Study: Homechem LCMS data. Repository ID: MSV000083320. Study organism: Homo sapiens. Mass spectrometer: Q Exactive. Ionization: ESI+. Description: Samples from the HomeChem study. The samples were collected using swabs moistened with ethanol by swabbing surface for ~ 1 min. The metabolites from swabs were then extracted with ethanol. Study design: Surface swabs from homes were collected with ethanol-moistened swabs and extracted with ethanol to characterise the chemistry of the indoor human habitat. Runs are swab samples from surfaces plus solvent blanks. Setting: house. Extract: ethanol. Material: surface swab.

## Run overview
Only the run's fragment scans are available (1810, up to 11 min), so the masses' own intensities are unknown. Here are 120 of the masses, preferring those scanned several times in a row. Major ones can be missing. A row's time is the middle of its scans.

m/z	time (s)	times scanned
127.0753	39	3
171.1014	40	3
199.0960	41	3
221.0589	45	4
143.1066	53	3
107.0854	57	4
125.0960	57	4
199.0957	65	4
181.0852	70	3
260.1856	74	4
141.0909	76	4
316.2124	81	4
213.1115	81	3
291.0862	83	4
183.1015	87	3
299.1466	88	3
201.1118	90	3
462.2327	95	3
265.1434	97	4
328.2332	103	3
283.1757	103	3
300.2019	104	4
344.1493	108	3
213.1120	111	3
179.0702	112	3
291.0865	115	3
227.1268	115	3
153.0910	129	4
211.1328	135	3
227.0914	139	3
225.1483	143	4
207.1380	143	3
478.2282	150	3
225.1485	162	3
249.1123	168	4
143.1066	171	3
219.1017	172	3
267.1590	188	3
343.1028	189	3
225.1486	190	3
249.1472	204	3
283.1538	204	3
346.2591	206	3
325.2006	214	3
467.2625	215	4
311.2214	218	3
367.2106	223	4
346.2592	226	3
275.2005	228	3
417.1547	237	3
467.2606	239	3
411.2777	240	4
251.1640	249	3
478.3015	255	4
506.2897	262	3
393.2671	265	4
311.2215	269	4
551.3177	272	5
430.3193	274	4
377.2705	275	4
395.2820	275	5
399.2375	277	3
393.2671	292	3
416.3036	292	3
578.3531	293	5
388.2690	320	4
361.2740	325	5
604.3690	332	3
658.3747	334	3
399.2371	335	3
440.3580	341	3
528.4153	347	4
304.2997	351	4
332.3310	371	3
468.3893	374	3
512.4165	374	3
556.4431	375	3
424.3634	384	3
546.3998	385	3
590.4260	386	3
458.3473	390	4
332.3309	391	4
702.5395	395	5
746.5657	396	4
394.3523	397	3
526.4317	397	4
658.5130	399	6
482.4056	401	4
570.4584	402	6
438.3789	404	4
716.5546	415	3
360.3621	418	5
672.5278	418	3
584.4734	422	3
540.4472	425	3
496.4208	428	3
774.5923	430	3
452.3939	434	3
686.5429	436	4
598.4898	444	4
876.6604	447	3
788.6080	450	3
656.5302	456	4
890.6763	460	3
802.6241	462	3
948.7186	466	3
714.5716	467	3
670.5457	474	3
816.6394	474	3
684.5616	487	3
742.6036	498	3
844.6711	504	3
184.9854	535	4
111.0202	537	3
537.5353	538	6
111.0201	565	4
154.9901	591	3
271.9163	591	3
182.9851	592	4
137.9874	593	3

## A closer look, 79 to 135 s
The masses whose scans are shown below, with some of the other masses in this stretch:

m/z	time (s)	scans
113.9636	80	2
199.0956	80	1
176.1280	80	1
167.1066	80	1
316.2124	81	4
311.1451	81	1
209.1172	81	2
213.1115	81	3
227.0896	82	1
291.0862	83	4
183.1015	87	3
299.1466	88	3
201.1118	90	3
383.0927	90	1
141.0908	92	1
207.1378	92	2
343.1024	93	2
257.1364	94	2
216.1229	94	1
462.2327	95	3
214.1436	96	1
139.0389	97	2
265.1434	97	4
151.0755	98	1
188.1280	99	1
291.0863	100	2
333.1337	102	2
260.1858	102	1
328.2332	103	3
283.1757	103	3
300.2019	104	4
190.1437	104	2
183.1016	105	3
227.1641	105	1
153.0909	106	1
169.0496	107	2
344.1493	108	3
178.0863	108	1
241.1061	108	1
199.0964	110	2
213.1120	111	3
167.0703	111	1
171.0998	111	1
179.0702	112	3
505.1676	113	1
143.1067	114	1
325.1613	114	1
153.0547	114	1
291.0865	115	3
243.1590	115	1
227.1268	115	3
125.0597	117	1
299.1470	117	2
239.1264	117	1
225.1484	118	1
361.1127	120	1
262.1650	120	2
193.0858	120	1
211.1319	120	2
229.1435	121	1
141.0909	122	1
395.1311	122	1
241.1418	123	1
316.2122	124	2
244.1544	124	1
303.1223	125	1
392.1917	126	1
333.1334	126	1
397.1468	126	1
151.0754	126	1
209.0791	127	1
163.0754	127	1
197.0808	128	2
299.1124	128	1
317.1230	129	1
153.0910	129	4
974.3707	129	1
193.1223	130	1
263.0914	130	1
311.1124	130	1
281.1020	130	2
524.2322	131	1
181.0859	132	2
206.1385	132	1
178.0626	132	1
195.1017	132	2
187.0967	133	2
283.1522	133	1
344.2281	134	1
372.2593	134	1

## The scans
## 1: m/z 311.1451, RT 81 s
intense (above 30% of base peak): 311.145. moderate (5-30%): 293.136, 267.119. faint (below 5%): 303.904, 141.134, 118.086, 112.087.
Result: Tentative formulas, best first: C12H19N6O4+, score 0.40. Precursor loses H2O to 293.136. Fragments with one fitting formula: 118.086 C5H12NO2+, 112.087 C5H10N3+.

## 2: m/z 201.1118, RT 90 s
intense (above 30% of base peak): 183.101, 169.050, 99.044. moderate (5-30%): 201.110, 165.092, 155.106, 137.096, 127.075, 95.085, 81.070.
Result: Likely formula C10H16O4 ([M+H]+, ion C10H17O4+). (p = 0.88).
Peak formulas, by exact mass:
m/z 81.070 C6H9+
m/z 95.085 C7H11+
m/z 99.044 C5H7O2+
m/z 127.075 C7H11O2+ loss of C3H6O2
m/z 137.096 C9H13O+ loss of CH2O2 + H2O
m/z 155.106 C9H15O2+ loss of CH2O2
m/z 165.092 C10H13O2+ loss of 2 H2O
m/z 183.101 C10H15O3+ loss of H2O
m/z 201.110 C10H17O4+ precursor
Ranked candidates for C10H16O4 [M+H]+:
6,9-dioxo-decanoic acid, CC(=O)CCC(=O)CCCCC(=O)O 0.31
not listed 0.69

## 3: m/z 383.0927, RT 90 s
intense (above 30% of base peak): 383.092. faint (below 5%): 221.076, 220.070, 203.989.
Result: Tentative composition C15H20NaO10+. This scan alone may not settle the call.

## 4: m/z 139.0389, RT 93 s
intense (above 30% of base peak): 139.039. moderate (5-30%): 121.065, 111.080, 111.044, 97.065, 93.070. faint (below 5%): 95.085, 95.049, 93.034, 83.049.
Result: Ion formula C7H7O3+; adduct and structure open.

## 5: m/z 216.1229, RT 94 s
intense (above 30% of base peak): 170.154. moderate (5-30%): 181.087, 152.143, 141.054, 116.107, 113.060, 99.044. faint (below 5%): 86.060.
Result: Tentative composition C10H18NO4+. This scan alone may not settle the call. Much of the strong signal is not assigned to this ion.

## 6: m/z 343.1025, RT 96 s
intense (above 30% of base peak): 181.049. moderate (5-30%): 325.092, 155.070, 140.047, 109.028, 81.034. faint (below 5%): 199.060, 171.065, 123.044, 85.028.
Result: [M+H-H2O]+ of C15H20O10; a weak lead is COc1cc(C(=O)OCC2OC(O)C(O)C(O)C2O)cc(OC)c1O or something close to it. (p = 0.59). Likely class: Tannins.
Peak formulas, by exact mass:
m/z 81.034 C5H5O+
m/z 85.028 C4H5O2+
m/z 109.028 C6H5O2+
m/z 155.070 C8H11O3+
m/z 181.049 C9H9O4+
m/z 325.092 C15H17O8+ loss of H2O

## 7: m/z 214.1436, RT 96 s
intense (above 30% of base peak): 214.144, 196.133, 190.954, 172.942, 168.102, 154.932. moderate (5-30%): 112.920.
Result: Tentative composition C11H20NO3+.

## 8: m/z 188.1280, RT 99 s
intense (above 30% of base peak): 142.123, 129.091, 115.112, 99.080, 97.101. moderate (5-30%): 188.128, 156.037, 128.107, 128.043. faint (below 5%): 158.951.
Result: Tentatively 2-amino-4-oxononanoic acid, CCCCCC(=O)CC(N)C(=O)O (C9H17NO3, [M+H]+). (p = 0.52). Likely class: Carboxylic acids and derivatives.
Peak formulas, by exact mass:
m/z 97.101 C7H13+ loss of C2H5NO3
m/z 99.080 C6H11O+ loss of C3H7NO2
m/z 115.112 C7H15O+ loss of C2H3NO2
m/z 128.107 C7H14NO+ loss of C2H4O2
m/z 129.091 C7H13O2+ loss of C2H5NO
m/z 142.123 C8H16NO+ loss of CH2O2
m/z 188.128 C9H18NO3+ precursor
Ranked candidates for C9H17NO3 [M+H]+:
2-amino-4-oxononanoic acid, CCCCCC(=O)CC(N)C(=O)O 0.52
not listed 0.48

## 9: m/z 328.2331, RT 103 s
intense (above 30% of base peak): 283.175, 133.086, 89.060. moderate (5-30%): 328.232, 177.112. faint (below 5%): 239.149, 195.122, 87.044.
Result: Tentatively CCOCCOCCOCCOCCOCCOCCO (C14H30O7, [M+NH4]+). (p = 0.63). Likely class: Organooxygen compounds.
Peak formulas, by exact mass:
m/z 89.060 C4H9O2+
m/z 133.086 C6H13O3+
m/z 177.112 C8H17O4+
m/z 195.122 C8H19O5+
m/z 239.149 C10H23O6+ loss of C4H11NO
m/z 283.175 C12H27O7+ loss of C2H7N
m/z 328.232 C14H34NO7+ precursor
Ranked candidates for C14H30O7 [M+NH4]+:
CCOCCOCCOCCOCCOCCOCCO 0.63
not listed 0.37

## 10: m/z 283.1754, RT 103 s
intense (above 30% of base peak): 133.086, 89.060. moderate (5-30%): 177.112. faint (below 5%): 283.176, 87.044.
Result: [M+H]+ of Hexaethylene glycol (C12H26O7); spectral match. C(COCCO)OCCOCCOCCOCCO. Compound class: Organic oxygen compounds / Organooxygen compounds.
Peak formulas, by exact mass:
m/z 87.044 C4H7O2+
m/z 89.060 C4H9O2+ (*CCOCCO)
m/z 133.086 C6H13O3+ (*CCOCCOCCO)
m/z 177.112 C8H17O4+ (*CCOCCOCCOCCO)
m/z 283.176 C12H27O7+ precursor

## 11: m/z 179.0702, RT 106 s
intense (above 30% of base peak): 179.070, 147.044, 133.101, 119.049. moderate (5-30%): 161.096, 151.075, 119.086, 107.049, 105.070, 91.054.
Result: [M+H]+ of C10H10O3; a weak lead is Methyl 4-hydroxycinnamate, COC(=O)C=Cc1ccc(O)cc1 or something close to it. (p = 0.54).
Peak formulas, by exact mass:
m/z 91.054 C7H7+ loss of C3H4O3
m/z 105.070 C8H9+ loss of C2H2O3
m/z 107.049 C7H7O+ loss of C3H4O2
m/z 119.049 C8H7O+ loss of C2H4O2
m/z 147.044 C9H7O2+ loss of CH4O
m/z 151.075 C9H11O2+ loss of CO
m/z 179.070 C10H11O3+ precursor
Ranked candidates for C10H10O3 [M+H]+:
Methyl 4-hydroxycinnamate, COC(=O)C=Cc1ccc(O)cc1 0.34
Coniferyl aldehyde, COc1cc(C=CC=O)ccc1O 0.07
not listed 0.59

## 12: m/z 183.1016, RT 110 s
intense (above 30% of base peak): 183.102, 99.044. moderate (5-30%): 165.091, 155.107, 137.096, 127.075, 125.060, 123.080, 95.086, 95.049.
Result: Ion formula C10H15O3+; adduct and structure open. (p = 1.00).
Peak formulas, by exact mass:
m/z 95.049 C6H7O+ loss of C4H8O2
m/z 95.086 C7H11+ loss of C3H4O3
m/z 99.044 C5H7O2+ loss of C5H8O
m/z 123.080 C8H11O+ loss of C2H4O2
m/z 125.060 C7H9O2+ loss of C3H6O
m/z 127.075 C7H11O2+ loss of C3H4O
m/z 137.096 C9H13O+ loss of CH2O2
m/z 155.107 C9H15O2+ loss of CO
m/z 165.091 C10H13O2+ loss of H2O
m/z 183.102 C10H15O3+ precursor

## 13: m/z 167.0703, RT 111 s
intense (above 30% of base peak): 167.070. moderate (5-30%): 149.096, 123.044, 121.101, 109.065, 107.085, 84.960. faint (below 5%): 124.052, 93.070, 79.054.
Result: Likely formula C9H10O3 ([M+H]+, ion C9H11O3+). (p = 0.85).
Peak formulas, by exact mass:
m/z 79.054 C6H7+ loss of C3H4O3
m/z 93.070 C7H9+ loss of C2H2O3
m/z 109.065 C7H9O+ loss of C2H2O2
m/z 123.044 C7H7O2+ loss of C2H4O
m/z 124.052 C7H8O2+•
m/z 167.070 C9H11O3+ precursor

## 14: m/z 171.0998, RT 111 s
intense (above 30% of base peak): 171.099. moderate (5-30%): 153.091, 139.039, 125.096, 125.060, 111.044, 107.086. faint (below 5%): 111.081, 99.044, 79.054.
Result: Fragments with one fitting formula: 125.096 C8H13O+, 125.060 C7H9O2+, 111.081 C7H11O+, 111.044 C6H7O2+, 107.086 C8H11+, 99.044 C5H7O2+, 79.054 C6H7+.

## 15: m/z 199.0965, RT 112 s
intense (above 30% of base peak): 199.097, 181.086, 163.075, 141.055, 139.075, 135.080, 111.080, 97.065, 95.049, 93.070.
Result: Likely formula C10H14O4 ([M+H]+, ion C10H15O4+). (p = 0.86).
Peak formulas, by exact mass:
m/z 93.070 C7H9+
m/z 95.049 C6H7O+
m/z 97.065 C6H9O+
m/z 111.080 C7H11O+ loss of C3H4O3
m/z 135.080 C9H11O+ loss of CH2O2 + H2O
m/z 139.075 C8H11O2+ loss of C2H4O2
m/z 141.055 C7H9O3+ loss of C3H6O
m/z 163.075 C10H11O2+ loss of 2 H2O
m/z 181.086 C10H13O3+ loss of H2O
m/z 199.097 C10H15O4+ precursor

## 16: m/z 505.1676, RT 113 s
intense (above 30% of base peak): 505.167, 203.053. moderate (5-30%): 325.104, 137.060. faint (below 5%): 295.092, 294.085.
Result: Putatively Hovetrichoside A (C23H30O11, [M+Na]+): COc1cc(C(CO)C(OC2OC(CO)C(O)C(O)C2O)c2ccc(O)c(OC)c2)ccc1O Isomers are not excluded. (Phenylpropanoids and polyketides > Stilbenes).
Peak formulas, by exact mass:
m/z 137.060 C8H9O2+
m/z 203.053 C6H12NaO6+
m/z 325.104 C17H18NaO5+
m/z 505.167 C23H30NaO11+ precursor

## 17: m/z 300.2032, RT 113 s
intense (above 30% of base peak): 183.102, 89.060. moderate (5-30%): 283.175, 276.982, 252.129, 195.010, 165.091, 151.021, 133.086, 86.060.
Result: Elutes with scan 10, and together they fit one molecule, C12H26O7, as [M+H]+ there and [M+NH4]+ here. From this scan alone: Fragments with one fitting formula: 89.060 C4H9O2+, 86.060 C4H8NO+.

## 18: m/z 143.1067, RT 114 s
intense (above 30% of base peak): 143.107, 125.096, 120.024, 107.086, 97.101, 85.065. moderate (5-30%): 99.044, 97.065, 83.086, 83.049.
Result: Likely formula C8H14O2 ([M+H]+, ion C8H15O2+). (p = 0.78).
Peak formulas, by exact mass:
m/z 83.049 C5H7O+ loss of C3H8O
m/z 83.086 C6H11+ loss of C2H4O2
m/z 85.065 C5H9O+ loss of C3H6O
m/z 97.065 C6H9O+ loss of C2H6O
m/z 97.101 C7H13+ loss of CH2O2
m/z 99.044 C5H7O2+ loss of C3H8
m/z 107.086 C8H11+ loss of 2 H2O
m/z 125.096 C8H13O+ loss of H2O
m/z 143.107 C8H15O2+ precursor

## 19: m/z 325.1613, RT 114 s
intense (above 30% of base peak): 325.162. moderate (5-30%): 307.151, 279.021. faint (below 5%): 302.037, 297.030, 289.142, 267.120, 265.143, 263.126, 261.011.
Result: Likely formula C15H26O6 ([M+Na]+, ion C15H26NaO6+). (p = 0.94).
Peak formulas, by exact mass:
m/z 263.126 C13H20NaO4+ loss of C2H6O2
m/z 265.143 C15H21O4+
m/z 267.120 C12H20NaO5+ loss of C3H6O
m/z 307.151 C15H24NaO5+ loss of H2O
m/z 325.162 C15H26NaO6+ precursor

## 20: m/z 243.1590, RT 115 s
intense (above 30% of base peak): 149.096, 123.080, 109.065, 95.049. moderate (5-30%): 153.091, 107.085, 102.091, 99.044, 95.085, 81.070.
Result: Likely formula C13H22O4 ([M+H]+, ion C13H23O4+). (p = 0.80).
Peak formulas, by exact mass:
m/z 81.070 C6H9+
m/z 95.049 C6H7O+
m/z 95.085 C7H11+
m/z 99.044 C5H7O2+
m/z 107.085 C8H11+
m/z 109.065 C7H9O+
m/z 123.080 C8H11O+
m/z 149.096 C10H13O+
m/z 153.091 C9H13O2+ loss of C4H10O2

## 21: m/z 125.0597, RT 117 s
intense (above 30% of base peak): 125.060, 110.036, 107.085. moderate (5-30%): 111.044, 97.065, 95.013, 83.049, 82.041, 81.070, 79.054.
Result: Likely formula C7H8O2 ([M+H]+, ion C7H9O2+). (p = 0.95). Likely class: Phenols.
Peak formulas, by exact mass:
m/z 79.054 C6H7+ loss of CH2O2
m/z 81.070 C6H9+ loss of CO2
m/z 83.049 C5H7O+ loss of C2H2O
m/z 95.013 C5H3O2+ loss of C2H6
m/z 97.065 C6H9O+ loss of CO
m/z 110.036 C6H6O2+•
m/z 111.044 C6H7O2+ loss of CH2
m/z 125.060 C7H9O2+ precursor
Ranked candidates for C7H8O2 [M+H]+:
Guaiacol, COc1ccccc1O 0.12
3-methoxyphenol, COc1cccc(O)c1 0.06
4-Methoxyphenol, COc1ccc(O)cc1 0.06
Methylhydroquinone, Cc1cc(O)ccc1O 0.05
not listed 0.71

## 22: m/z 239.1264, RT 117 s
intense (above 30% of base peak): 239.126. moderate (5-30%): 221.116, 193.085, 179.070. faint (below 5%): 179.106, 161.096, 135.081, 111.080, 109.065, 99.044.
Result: Precursor loses H2O to 221.116, C2H6O to 193.085, C2H4O2 to 179.106. Fragments with one fitting formula: 135.081 C9H11O+, 111.080 C7H11O+, 109.065 C7H9O+, 99.044 C5H7O2+.

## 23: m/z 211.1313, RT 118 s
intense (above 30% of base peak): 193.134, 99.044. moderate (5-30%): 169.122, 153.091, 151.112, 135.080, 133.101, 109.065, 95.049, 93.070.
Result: Tentative composition C10H20NaO3+. This spectrum alone may not be enough to confirm it. (p = 0.72).
Peak formulas, by exact mass:
m/z 93.070 C7H9+
m/z 95.049 C6H7O+
m/z 99.044 C5H7O2+
m/z 109.065 C7H9O+
m/z 133.101 C10H13+
m/z 151.112 C10H15O+
m/z 169.122 C10H17O2+

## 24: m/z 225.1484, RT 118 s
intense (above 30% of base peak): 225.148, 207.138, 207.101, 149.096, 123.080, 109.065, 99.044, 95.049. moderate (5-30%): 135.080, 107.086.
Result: Likely formula C13H20O3 ([M+H]+, ion C13H21O3+). (p = 0.89).
Peak formulas, by exact mass:
m/z 95.049 C6H7O+
m/z 99.044 C5H7O2+
m/z 107.086 C8H11+
m/z 109.065 C7H9O+
m/z 123.080 C8H11O+
m/z 135.080 C9H11O+ loss of C4H10O2
m/z 149.096 C10H13O+ loss of C3H8O2
m/z 207.138 C13H19O2+ loss of H2O
m/z 225.148 C13H21O3+ precursor

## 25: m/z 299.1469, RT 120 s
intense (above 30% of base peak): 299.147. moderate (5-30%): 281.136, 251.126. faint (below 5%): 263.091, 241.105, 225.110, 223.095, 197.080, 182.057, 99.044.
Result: Likely formula C13H24O6 ([M+Na]+, ion C13H24NaO6+). This scan alone may not settle the call. (p = 0.89).
Peak formulas, by exact mass:
m/z 99.044 C5H7O2+
m/z 197.080 C10H13O4+
m/z 225.110 C10H18NaO4+ loss of C3H6O2
m/z 241.105 C10H18NaO5+ loss of C3H6O
m/z 251.126 C12H20NaO4+ loss of CH4O2
m/z 281.136 C13H22NaO5+ loss of H2O
m/z 299.147 C13H24NaO6+ precursor

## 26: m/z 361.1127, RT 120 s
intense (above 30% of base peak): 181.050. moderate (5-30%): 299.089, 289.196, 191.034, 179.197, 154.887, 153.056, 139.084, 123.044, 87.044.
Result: Likely formula C15H20O10 ([M+H]+, ion C15H21O10+). (p = 0.77).
Peak formulas, by exact mass:
m/z 87.044 C4H7O2+
m/z 123.044 C7H7O2+
m/z 181.050 C9H9O4+
m/z 191.034 C10H7O4+

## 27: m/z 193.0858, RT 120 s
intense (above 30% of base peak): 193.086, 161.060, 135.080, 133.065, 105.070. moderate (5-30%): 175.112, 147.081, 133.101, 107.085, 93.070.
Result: Ion formula C11H13O3+; adduct and structure open. (p = 1.00).
Peak formulas, by exact mass:
m/z 93.070 C7H9+
m/z 105.070 C8H9+ loss of C3H4O3
m/z 107.085 C8H11+ loss of C3H2O3
m/z 133.065 C9H9O+ loss of C2H4O2
m/z 135.080 C9H11O+ loss of C2H2O2
m/z 147.081 C10H11O+ loss of CH2O2
m/z 161.060 C10H9O2+ loss of CH4O
m/z 193.086 C11H13O3+ precursor

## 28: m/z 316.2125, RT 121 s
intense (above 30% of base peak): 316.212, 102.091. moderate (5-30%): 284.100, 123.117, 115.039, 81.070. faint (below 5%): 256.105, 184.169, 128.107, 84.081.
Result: Likely formula C16H29NO5 ([M+H]+, ion C16H30NO5+). (p = 0.90). Likely class: Fatty Acyls.
Peak formulas, by exact mass:
m/z 81.070 C6H9+
m/z 84.081 C5H10N+
m/z 102.091 C5H12NO+
m/z 115.039 C5H7O3+
m/z 123.117 C9H15+
m/z 128.107 C7H14NO+
m/z 316.212 C16H30NO5+ precursor
Ranked candidates for C16H29NO5 [M+H]+:
COC(=O)CCC(=O)OCCN1C(C)(C)CC(O)CC1(C)C 0.11
CC1(C)CC(OC(=O)CCCC(=O)O)CC(C)(C)N1CCO (in silico) 0.03
COC(=O)CCC(=O)OC1CC(C)(C)N(CCO)C(C)(C)C1 (in silico) 0.03
not listed 0.83

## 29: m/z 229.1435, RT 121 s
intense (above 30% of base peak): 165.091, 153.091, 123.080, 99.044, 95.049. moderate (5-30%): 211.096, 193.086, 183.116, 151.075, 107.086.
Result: Tentative composition C12H21O4+. (p = 0.79).
Peak formulas, by exact mass:
m/z 95.049 C6H7O+
m/z 99.044 C5H7O2+
m/z 107.086 C8H11+
m/z 123.080 C8H11O+
m/z 151.075 C9H11O2+
m/z 153.091 C9H13O2+ loss of C3H8O2
m/z 165.091 C10H13O2+
Ranked candidates for C12H20O4 [M+H]+:
CC1(C)OCC2OC(CCCO)C=CC2O1 0.16
not listed 0.84

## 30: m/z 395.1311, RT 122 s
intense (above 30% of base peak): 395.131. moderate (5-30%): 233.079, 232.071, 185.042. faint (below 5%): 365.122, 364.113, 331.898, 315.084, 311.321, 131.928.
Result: Putatively Syringin (C17H24O9, [M+Na]+): COc1cc(C=CCO)cc(OC)c1OC1OC(CO)C(O)C(O)C1O Stereochemistry is not determined. Belongs to Organic oxygen compounds / Organooxygen compounds.
Peak formulas, by exact mass:
m/z 185.042 C6H10NaO5+
m/z 232.071 C11H13NaO4+•
m/z 233.079 C11H14NaO4+
m/z 364.113 C16H21NaO8+•
m/z 395.131 C17H24NaO9+ precursor

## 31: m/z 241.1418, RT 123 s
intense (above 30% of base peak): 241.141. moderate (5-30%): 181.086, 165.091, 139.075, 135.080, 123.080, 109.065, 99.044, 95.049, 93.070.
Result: Fragments with one fitting formula: 165.091 C10H13O2+, 135.080 C9H11O+, 123.080 C8H11O+, 109.065 C7H9O+, 99.044 C5H7O2+, 95.049 C6H7O+, 93.070 C7H9+.

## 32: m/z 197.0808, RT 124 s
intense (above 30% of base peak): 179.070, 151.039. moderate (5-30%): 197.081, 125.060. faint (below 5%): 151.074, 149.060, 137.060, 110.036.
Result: Tentatively beta-Hydroxypropiovanillone, COc1cc(C(=O)CCO)ccc1O (C10H12O4, [M+H]+). (p = 0.59). Likely class: Organooxygen compounds.
Peak formulas, by exact mass:
m/z 125.060 C7H9O2+ loss of C3H4O2
m/z 151.039 C8H7O3+ loss of C2H6O
m/z 179.070 C10H11O3+ loss of H2O
m/z 197.081 C10H13O4+ precursor
Ranked candidates for C10H12O4 [M+H]+:
beta-Hydroxypropiovanillone, COc1cc(C(=O)CCO)ccc1O 0.59
3-hydroxy-1-(3-hydroxy-4-methoxyphenyl)propan-1-one, COc1ccc(C(=O)CCO)cc1O 0.03
not listed 0.38

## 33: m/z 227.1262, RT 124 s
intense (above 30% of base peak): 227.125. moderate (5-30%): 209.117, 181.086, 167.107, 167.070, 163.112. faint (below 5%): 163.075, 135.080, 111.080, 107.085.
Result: Tentative composition C10H20NaO4+. This spectrum alone may not be enough to confirm it. (p = 0.73).
Peak formulas, by exact mass:
m/z 107.085 C8H11+
m/z 111.080 C7H11O+
m/z 135.080 C9H11O+
m/z 167.107 C10H15O2+
m/z 227.125 C10H20NaO4+ precursor

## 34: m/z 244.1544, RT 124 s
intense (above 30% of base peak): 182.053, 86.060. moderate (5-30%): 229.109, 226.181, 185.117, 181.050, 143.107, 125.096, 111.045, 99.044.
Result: Ion formula C12H22NO4+; adduct and structure open. Another ion of the same compound would help confirm this. Much of the strong signal is not assigned to this ion.

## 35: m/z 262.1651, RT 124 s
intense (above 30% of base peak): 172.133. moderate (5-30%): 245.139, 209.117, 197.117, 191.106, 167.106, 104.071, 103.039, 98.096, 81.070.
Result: Tentative composition C12H24NO5+. (p = 0.78).
Peak formulas, by exact mass:
m/z 81.070 C6H9+
m/z 103.039 C4H7O3+
m/z 167.106 C10H15O2+
m/z 172.133 C9H18NO2+ loss of C3H6O3
m/z 191.106 C12H15O2+
m/z 197.117 C11H17O3+
m/z 209.117 C12H17O3+ loss of 2 H2O + NH3
m/z 245.139 C12H21O5+ loss of NH3

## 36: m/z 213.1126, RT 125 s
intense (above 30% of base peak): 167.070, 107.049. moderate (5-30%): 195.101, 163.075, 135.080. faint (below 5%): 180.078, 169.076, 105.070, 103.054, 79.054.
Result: Tentatively 4-(3-hydroxypropyl)-2,6-dimethoxyphenol, COc1cc(CCCO)cc(OC)c1O (C11H16O4, [M+H]+). (p = 0.68). Likely class: Phenols.
Peak formulas, by exact mass:
m/z 107.049 C7H7O+
m/z 135.080 C9H11O+ loss of C2H6O3
m/z 163.075 C10H11O2+
m/z 167.070 C9H11O3+ loss of C2H6O
m/z 195.101 C11H15O3+ loss of H2O
Ranked candidates for C11H16O4 [M+H]+:
4-(3-hydroxypropyl)-2,6-dimethoxyphenol, COc1cc(CCCO)cc(OC)c1O 0.68
not listed 0.32

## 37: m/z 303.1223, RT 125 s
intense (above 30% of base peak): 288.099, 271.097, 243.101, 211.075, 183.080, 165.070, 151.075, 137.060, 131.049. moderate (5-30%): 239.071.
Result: Ion formula C17H19O5+; adduct and structure open. (p = 1.00). Likely class: Stilbenes.
Peak formulas, by exact mass:
m/z 131.049 C9H7O+
m/z 137.060 C8H9O2+
m/z 151.075 C9H11O2+
m/z 165.070 C13H9+
m/z 183.080 C13H11O+
m/z 211.075 C14H11O2+ loss of C3H8O3
m/z 239.071 C15H11O3+
m/z 243.101 C15H15O3+ loss of C2H4O2
m/z 271.097 C16H15O4+ loss of CH4O
m/z 288.099 C16H16O5+•

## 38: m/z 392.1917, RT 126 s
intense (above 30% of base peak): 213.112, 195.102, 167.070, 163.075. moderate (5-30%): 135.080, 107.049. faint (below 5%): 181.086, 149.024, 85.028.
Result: [M+NH4]+ of C17H26O9; a weak lead is Dihydrosyringin, COc1cc(CCCO)cc(OC)c1OC1OC(CO)C(O)C(O)C1O or something close to it. (p = 0.61). Likely class: Organooxygen compounds.
Peak formulas, by exact mass:
m/z 107.049 C7H7O+
m/z 135.080 C9H11O+
m/z 163.075 C10H11O2+
m/z 167.070 C9H11O3+
m/z 195.102 C11H15O3+
m/z 213.112 C11H17O4+

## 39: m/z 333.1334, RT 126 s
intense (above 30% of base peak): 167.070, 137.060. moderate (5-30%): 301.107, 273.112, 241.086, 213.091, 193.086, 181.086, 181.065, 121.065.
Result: Ion formula C18H21O6+; adduct and structure open. (p = 1.00).
Peak formulas, by exact mass:
m/z 121.065 C8H9O+
m/z 137.060 C8H9O2+
m/z 167.070 C9H11O3+
m/z 181.065 C13H9O+
m/z 181.086 C10H13O3+
m/z 193.086 C11H13O3+
m/z 213.091 C14H13O2+
m/z 241.086 C15H13O3+ loss of C3H8O3
m/z 273.112 C16H17O4+ loss of C2H4O2
m/z 301.107 C17H17O5+ loss of CH4O

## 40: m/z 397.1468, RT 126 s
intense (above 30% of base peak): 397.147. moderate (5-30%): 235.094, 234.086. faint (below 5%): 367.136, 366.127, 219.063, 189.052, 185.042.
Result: Elutes with scan 38, and together they fit one molecule, C17H26O9, as [M+NH4]+ there and [M+Na]+ here. [M+Na]+ of C17H26O9; a weak lead is Dihydrosyringin, COc1cc(CCCO)cc(OC)c1OC1OC(CO)C(O)C(O)C1O or something close to it. (p = 0.54). Likely class: Organooxygen compounds.
Peak formulas, by exact mass:
m/z 185.042 C6H10NaO5+
m/z 219.063 C10H12NaO4+
m/z 234.086 C11H15NaO4+•
m/z 235.094 C11H16NaO4+
m/z 367.136 C16H24NaO8+ loss of CH2O
m/z 397.147 C17H26NaO9+ precursor

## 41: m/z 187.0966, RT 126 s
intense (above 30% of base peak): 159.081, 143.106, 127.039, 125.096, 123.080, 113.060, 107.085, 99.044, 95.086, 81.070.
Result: Ion formula C9H15O4+; adduct and structure open. (p = 0.99).
Peak formulas, by exact mass:
m/z 81.070 C6H9+
m/z 95.086 C7H11+ loss of C2H4O4
m/z 99.044 C5H7O2+ loss of C4H8O2
m/z 107.085 C8H11+ loss of CH4O4
m/z 113.060 C6H9O2+ loss of C3H6O2
m/z 123.080 C8H11O+ loss of CH2O2 + H2O
m/z 125.096 C8H13O+ loss of CH2O3
m/z 127.039 C6H7O3+ loss of C3H8O
m/z 143.106 C8H15O2+ loss of CO2

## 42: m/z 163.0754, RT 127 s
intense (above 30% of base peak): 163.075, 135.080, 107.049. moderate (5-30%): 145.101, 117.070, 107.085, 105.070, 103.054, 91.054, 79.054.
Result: Ion formula C10H11O2+; adduct and structure open. (p = 1.00).
Peak formulas, by exact mass:
m/z 79.054 C6H7+ loss of C4H4O2
m/z 91.054 C7H7+ loss of C3H4O2
m/z 103.054 C8H7+ loss of C2H4O2
m/z 105.070 C8H9+ loss of C2H2O2
m/z 107.049 C7H7O+ loss of C3H4O
m/z 107.085 C8H11+ loss of C2O2
m/z 117.070 C9H9+ loss of CH2O2
m/z 135.080 C9H11O+ loss of CO
m/z 163.075 C10H11O2+ precursor

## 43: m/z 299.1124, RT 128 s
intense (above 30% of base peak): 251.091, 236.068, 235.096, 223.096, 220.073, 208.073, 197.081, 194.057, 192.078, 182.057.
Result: Ion formula C14H19O7+; adduct and structure open. (p = 0.99).
Peak formulas, by exact mass:
m/z 182.057 C9H10O4+•
m/z 192.078 C11H12O3+•
m/z 194.057 C10H10O4+•
m/z 197.081 C10H13O4+
m/z 208.073 C11H12O4+•
m/z 220.073 C12H12O4+•
m/z 223.096 C12H15O4+ loss of C2H4O3
m/z 235.096 C13H15O4+ loss of CH2O2 + H2O
m/z 236.068 C12H12O5+•
m/z 251.091 C13H15O5+ loss of CH4O2

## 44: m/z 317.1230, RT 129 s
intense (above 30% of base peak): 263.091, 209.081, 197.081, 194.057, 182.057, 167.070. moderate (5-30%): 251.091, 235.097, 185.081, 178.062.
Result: Likely formula C14H20O8 ([M+H]+, ion C14H21O8+). (p = 0.97).
Peak formulas, by exact mass:
m/z 167.070 C9H11O3+
m/z 178.062 C10H10O3+•
m/z 182.057 C9H10O4+•
m/z 185.081 C9H13O4+
m/z 194.057 C10H10O4+•
m/z 197.081 C10H13O4+
m/z 209.081 C11H13O4+
m/z 235.097 C13H15O4+
m/z 251.091 C13H15O5+
m/z 263.091 C14H15O5+ loss of 3 H2O

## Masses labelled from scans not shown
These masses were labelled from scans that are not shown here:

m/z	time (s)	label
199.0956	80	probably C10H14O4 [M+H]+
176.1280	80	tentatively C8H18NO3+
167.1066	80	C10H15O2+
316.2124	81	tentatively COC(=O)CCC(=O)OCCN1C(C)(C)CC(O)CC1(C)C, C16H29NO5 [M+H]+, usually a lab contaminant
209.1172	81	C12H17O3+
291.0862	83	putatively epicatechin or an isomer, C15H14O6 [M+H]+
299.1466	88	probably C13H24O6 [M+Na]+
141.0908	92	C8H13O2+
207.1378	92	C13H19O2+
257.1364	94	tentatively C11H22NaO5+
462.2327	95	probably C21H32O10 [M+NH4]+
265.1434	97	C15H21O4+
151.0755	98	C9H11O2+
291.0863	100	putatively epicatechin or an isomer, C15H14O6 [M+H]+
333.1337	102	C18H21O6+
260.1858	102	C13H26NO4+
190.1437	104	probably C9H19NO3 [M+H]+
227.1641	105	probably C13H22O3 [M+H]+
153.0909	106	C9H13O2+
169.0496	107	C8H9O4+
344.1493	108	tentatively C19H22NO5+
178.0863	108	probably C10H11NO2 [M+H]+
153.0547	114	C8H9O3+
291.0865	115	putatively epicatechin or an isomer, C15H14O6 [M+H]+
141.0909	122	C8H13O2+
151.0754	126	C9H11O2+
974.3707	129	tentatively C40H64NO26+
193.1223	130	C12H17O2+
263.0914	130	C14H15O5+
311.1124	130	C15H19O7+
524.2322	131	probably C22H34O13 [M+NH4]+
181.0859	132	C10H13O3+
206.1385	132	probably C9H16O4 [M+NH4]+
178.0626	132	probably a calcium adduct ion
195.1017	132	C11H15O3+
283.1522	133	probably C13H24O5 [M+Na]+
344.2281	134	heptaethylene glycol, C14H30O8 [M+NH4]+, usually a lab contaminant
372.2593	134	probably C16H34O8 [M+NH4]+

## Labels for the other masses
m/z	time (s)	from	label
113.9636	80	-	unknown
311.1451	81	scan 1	unknown
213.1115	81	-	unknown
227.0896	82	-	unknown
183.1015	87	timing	probably [M+H-H2O]+ of the molecule that gives 201.1118 (C10H16O4)
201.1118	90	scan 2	probably C10H16O4 [M+H]+
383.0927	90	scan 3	tentatively C15H20NaO10+
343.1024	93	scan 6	tentatively COc1cc(C(=O)OCC2OC(O)C(O)C(O)C2O)cc(OC)c1O or an isomer, C15H20O10 [M+H-H2O]+
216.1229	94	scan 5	tentatively C10H18NO4+ (the spectrum may be mixed)
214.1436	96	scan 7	tentatively C11H20NO3+
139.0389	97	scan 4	probably C7H7O3+
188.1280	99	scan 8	tentatively 2-amino-4-oxononanoic acid, C9H17NO3 [M+H]+
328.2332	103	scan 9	tentatively CCOCCOCCOCCOCCOCCOCCO, C14H30O7 [M+NH4]+, usually a lab contaminant
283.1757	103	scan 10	putatively Hexaethylene glycol, C12H26O7 [M+H]+, usually a lab contaminant
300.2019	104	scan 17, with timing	probably [M+NH4]+ of the molecule that gives 283.1757 (putatively Hexaethylene glycol), usually a lab contaminant
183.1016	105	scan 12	C10H15O3+
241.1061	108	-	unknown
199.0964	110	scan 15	probably C10H14O4 [M+H]+
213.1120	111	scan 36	tentatively 4-(3-hydroxypropyl)-2,6-dimethoxyphenol, C11H16O4 [M+H]+
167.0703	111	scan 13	probably C9H10O3 [M+H]+
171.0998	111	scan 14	unknown
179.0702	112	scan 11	tentatively Methyl 4-hydroxycinnamate or an isomer, C10H10O3 [M+H]+
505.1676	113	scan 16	putatively Hovetrichoside A or an isomer, C23H30O11 [M+Na]+
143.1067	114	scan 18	probably C8H14O2 [M+H]+
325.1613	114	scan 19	probably C15H26O6 [M+Na]+
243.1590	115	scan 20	probably C13H22O4 [M+H]+
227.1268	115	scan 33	tentatively C10H20NaO4+
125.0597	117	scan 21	probably C7H8O2 [M+H]+
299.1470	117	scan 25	probably C13H24O6 [M+Na]+
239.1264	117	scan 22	unknown
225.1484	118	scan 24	probably C13H20O3 [M+H]+
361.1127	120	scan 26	probably C15H20O10 [M+H]+
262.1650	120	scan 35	tentatively C12H24NO5+
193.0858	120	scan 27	C11H13O3+
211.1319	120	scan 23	tentatively C10H20NaO3+
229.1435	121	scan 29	tentatively C12H21O4+
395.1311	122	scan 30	putatively Syringin or an isomer, C17H24O9 [M+Na]+
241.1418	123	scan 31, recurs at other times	unknown (perhaps background, or a peak's tail)
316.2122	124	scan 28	probably C16H29NO5 [M+H]+
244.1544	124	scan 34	probably C12H22NO4+ (the spectrum may be mixed)
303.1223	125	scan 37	C17H19O5+
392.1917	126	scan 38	tentatively Dihydrosyringin or an isomer, C17H26O9 [M+NH4]+
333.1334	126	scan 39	C18H21O6+
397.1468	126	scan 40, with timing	probably [M+Na]+ of the molecule that gives 392.1917 (tentatively Dihydrosyringin or an isomer)
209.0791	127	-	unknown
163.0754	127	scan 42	C10H11O2+
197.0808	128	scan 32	tentatively beta-Hydroxypropiovanillone, C10H12O4 [M+H]+
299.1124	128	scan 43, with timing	probably [M+H-H2O]+ of the molecule that gives 317.1230 (C14H20O8)
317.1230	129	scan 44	probably C14H20O8 [M+H]+
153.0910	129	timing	probably [M+H-2H2O]+ of the molecule that gives 206.1385 (C9H16O4)
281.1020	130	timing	probably [M+H-2H2O]+ of the molecule that gives 317.1230 (C14H20O8)
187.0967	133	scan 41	C9H15O4+

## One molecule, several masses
- At 90 s, 2 masses probably come from one molecule, C10H16O4: 201.1118 [M+H]+ and 183.1015 [M+H-H2O]+.
- At 103 s, 2 masses probably come from one molecule, putatively Hexaethylene glycol (C12H26O7), usually a lab contaminant: 283.1757 [M+H]+ and 300.2019 [M+NH4]+.
- At 126 s, 2 masses probably come from one molecule, tentatively Dihydrosyringin or an isomer (C17H26O9): 392.1917 [M+NH4]+ and 397.1468 [M+Na]+.
- At 129 s, 3 masses probably come from one molecule, C14H20O8: 317.1230 [M+H]+, 299.1124 [M+H-H2O]+ and 281.1020 [M+H-2H2O]+.
- At 132 s, 2 masses probably come from one molecule, C9H16O4: 206.1385 [M+NH4]+ and 153.0910 [M+H-2H2O]+.